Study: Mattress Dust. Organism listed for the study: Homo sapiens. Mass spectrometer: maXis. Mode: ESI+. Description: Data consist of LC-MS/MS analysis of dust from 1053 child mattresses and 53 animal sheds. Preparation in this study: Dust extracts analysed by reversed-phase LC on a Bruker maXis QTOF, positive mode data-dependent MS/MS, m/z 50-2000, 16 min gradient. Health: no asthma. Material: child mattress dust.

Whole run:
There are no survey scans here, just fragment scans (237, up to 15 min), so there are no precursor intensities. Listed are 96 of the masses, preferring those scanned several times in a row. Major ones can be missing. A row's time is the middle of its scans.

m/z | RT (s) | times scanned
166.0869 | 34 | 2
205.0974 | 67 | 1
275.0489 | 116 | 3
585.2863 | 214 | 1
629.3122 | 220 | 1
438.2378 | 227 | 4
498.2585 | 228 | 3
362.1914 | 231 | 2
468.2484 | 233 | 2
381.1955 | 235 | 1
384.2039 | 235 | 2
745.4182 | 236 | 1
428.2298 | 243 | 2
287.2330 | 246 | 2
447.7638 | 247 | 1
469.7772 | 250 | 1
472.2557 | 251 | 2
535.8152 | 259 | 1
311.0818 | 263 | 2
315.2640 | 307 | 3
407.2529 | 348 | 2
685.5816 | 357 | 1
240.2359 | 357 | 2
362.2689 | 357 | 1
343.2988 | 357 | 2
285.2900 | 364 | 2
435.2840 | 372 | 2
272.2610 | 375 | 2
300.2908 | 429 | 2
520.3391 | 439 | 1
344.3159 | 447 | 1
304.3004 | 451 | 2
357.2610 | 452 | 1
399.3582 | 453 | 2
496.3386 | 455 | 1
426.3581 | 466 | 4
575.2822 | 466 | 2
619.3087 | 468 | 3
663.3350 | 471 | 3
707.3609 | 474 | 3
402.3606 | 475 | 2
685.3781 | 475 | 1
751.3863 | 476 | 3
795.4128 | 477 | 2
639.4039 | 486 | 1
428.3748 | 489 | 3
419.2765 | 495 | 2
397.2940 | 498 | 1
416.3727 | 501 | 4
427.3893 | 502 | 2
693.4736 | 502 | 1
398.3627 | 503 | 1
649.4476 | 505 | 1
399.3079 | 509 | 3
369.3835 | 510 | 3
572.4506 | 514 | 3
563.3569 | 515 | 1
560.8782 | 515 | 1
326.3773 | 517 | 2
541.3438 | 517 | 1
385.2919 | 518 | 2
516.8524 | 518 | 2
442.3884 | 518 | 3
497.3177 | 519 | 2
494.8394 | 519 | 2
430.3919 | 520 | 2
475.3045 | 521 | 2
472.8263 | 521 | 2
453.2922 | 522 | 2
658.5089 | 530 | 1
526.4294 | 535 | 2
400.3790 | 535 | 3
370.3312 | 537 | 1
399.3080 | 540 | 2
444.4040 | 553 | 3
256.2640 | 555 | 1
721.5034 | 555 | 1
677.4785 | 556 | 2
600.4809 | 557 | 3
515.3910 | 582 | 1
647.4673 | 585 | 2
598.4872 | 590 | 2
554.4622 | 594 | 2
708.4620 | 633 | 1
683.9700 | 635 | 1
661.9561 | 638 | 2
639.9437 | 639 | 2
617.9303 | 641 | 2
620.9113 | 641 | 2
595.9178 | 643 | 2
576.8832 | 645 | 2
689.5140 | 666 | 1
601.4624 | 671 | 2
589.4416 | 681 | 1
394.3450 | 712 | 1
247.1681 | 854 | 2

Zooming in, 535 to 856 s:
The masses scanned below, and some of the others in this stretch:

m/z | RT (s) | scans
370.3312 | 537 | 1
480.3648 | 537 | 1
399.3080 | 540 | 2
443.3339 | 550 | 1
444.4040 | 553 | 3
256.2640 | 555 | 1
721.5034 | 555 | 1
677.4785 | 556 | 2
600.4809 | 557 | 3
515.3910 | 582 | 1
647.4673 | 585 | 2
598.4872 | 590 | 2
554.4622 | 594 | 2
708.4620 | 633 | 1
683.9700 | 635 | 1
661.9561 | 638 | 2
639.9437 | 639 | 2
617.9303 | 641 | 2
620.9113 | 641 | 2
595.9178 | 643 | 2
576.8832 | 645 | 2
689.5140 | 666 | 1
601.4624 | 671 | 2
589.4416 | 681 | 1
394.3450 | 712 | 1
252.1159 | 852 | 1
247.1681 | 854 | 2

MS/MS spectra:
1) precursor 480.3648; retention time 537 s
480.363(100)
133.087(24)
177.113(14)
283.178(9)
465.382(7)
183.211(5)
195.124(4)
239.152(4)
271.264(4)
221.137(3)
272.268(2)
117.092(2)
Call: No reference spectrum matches. Ranked ion formulas (unconfirmed): C28H50NO5+ 0.18.

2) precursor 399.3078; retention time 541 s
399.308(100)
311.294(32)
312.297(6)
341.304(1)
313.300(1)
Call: [M+Na]+ of C21H44O5; a weak lead is 2-[2-[2-(2-tridecan-7-yloxyethoxy)ethoxy]ethoxy]ethanol, CCCCCCC(CCCCCC)OCCOCCOCCOCCO or something close to it. (p = 0.52). Likely class: Organooxygen compounds. This ion alone may not settle the call.
Fragment ions:
- 399.308 C21H44NaO5+ (precursor)
- 311.294 C20H39O2+

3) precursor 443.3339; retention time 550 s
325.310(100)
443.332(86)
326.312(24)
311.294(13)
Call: Ion C23H48NaO6+, likely [M+Na]+ of C23H48O6; structure open. (p = 0.90). Likely class: Organooxygen compounds. This ion alone may not settle the call.
Fragment ions:
- 443.332 C23H48NaO6+ (precursor)
- 325.310 C21H41O2+
- 311.294 C20H39O2+

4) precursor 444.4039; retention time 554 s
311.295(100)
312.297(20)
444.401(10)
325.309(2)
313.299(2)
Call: Tentative composition C26H54NO4+. (p = 0.68).
Structure candidates for C26H54NO4 [M]+, most likely first:
- CCCCCCCCCCCCCCCCCC(=O)OCC[N+](C)(C)CCOCCO (in silico) (0.11)
- something else (0.89)
Fragment ions:
- 444.401 C26H54NO4+ (precursor)
- 311.295 C20H39O2+

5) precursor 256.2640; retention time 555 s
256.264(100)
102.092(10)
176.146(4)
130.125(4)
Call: Ion C16H34NO+, likely [M+H]+ of C16H33NO; structure open. (p = 0.81).
Fragment ions:
- 256.264 C16H34NO+ (precursor)
- 102.092 C5H12NO+

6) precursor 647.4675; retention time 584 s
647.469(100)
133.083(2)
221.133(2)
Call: Tentative composition C33H68NaO10+. This ion alone may not settle the call.

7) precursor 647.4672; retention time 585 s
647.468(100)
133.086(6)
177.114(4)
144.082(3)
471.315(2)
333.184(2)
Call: Ion C33H68NaO10+, likely [M+Na]+ of C33H68O10; structure open. (p = 0.82). Likely class: Organooxygen compounds. This ion alone may not settle the call.
Fragment ions:
- 647.468 C33H68NaO10+ (precursor)
- 471.315 C22H47O10+
- 177.114 C8H17O4+
- 133.086 C6H13O3+

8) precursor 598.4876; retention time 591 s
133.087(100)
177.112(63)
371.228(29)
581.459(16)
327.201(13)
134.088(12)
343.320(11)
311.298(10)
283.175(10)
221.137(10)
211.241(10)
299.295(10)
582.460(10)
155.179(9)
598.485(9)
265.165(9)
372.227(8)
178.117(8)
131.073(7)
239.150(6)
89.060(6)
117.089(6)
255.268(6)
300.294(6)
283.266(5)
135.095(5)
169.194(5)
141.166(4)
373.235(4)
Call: [M+NH4]+ of C31H64O9; a weak lead is CCCCCCCCCCCCCCCOCCOCCOCCOCCOCCOCCOCCOCCO or something close to it. (p = 0.51). Likely class: Organooxygen compounds.
Structure candidates for C31H64O9 [M+NH4]+, most likely first:
- CCCCCCCCCCCCCCCOCCOCCOCCOCCOCCOCCOCCOCCO (0.41)
- something else (0.59)
Fragment ions:
- 598.485 C31H68NO9+ (precursor)
- 582.460 C30H64NO9+ (loss of CH4)
- 581.459 C31H65O9+ (loss of NH3)
- 372.227 C15H34NO9+
- 371.228 C16H35O9+
- 327.201 C14H31O8+
- 299.295 C19H39O2+
- 283.266 C18H35O2+
- 283.175 C12H27O7+
- 265.165 C12H25O6+
- 255.268 C17H35O+
- 239.150 C10H23O6+
- 211.241 C15H31+
- 169.194 C12H25+
- 155.179 C11H23+

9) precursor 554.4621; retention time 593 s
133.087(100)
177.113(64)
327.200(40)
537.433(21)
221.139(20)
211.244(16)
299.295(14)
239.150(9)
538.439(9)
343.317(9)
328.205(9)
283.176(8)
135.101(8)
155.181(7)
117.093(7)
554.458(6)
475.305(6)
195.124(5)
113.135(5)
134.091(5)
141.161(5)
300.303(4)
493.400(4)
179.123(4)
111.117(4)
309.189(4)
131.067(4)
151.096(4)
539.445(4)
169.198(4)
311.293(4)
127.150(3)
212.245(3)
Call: [M+NH4]+ of C29H60O8; a weak lead is CCCCCCCCCCCCCCCOCCOCCOCCOCCOCCOCCOCCO or something close to it. (p = 0.54). Likely class: Organooxygen compounds.
Fragment ions:
- 554.458 C29H64NO8+ (precursor)
- 537.433 C29H61O8+ (loss of NH3)
- 327.200 C14H31O8+
- 299.295 C19H39O2+
- 283.176 C12H27O7+
- 239.150 C10H23O6+
- 211.244 C15H31+
- 195.124 C8H19O5+
- 155.181 C11H23+
- 135.101 C6H15O3+
- 117.093 C6H13O2+

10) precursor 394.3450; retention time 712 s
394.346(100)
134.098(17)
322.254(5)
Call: Composition C28H44N+; not identified further. A better scan would help confirm this.

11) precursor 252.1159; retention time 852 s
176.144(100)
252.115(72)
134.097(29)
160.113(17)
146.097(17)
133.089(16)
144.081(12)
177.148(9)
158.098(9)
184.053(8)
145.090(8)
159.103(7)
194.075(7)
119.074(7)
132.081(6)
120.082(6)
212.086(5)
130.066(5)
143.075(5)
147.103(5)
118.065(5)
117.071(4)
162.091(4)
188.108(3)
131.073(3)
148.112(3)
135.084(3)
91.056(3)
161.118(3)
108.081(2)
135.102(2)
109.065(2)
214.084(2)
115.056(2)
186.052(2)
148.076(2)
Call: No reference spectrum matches. Ranked ion formulas (unconfirmed): C12H18N3OS+ 0.46.

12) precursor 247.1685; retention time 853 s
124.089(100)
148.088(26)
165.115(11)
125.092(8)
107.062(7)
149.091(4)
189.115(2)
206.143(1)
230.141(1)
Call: Tentative composition C12H19N6+. This ion alone may not settle the call. Some main peaks are unassigned, so the spectrum may be mixed.

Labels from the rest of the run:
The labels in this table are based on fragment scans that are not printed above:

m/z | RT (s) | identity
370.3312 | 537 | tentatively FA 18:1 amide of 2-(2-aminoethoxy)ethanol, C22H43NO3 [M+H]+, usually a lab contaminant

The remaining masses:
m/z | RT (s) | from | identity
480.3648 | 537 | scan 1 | no label
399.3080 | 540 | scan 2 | tentatively 2-[2-[2-(2-tridecan-7-yloxyethoxy)ethoxy]ethoxy]ethanol or an isomer, C21H44O5 [M+Na]+, usually a lab contaminant
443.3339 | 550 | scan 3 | probably C23H48O6 [M+Na]+
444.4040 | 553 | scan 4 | tentatively C26H54NO4+
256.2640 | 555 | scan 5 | probably C16H33NO [M+H]+
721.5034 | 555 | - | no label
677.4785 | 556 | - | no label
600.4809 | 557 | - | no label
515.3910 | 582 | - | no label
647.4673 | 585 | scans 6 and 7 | probably C33H68O10 [M+Na]+
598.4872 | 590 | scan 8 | tentatively CCCCCCCCCCCCCCCOCCOCCOCCOCCOCCOCCOCCOCCO or an isomer, C31H64O9 [M+NH4]+, usually a lab contaminant
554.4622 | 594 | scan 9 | tentatively CCCCCCCCCCCCCCCOCCOCCOCCOCCOCCOCCOCCO or an isomer, C29H60O8 [M+NH4]+, usually a lab contaminant
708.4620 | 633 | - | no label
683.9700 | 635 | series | likely an ethoxylated polymer, one of a series 44.026 Da apart in neutral mass
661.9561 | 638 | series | likely an ethoxylated polymer, one of a series 44.026 Da apart in neutral mass
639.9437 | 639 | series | likely an ethoxylated polymer, one of a series 44.026 Da apart in neutral mass
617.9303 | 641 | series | likely an ethoxylated polymer, one of a series 44.026 Da apart in neutral mass
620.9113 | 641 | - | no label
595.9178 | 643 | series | likely an ethoxylated polymer, one of a series 44.026 Da apart in neutral mass
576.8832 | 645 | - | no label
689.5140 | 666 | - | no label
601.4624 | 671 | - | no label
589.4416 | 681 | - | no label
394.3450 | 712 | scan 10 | probably C28H44N+
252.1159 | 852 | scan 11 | no label
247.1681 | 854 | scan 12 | tentatively C12H19N6+ (the spectrum may be mixed)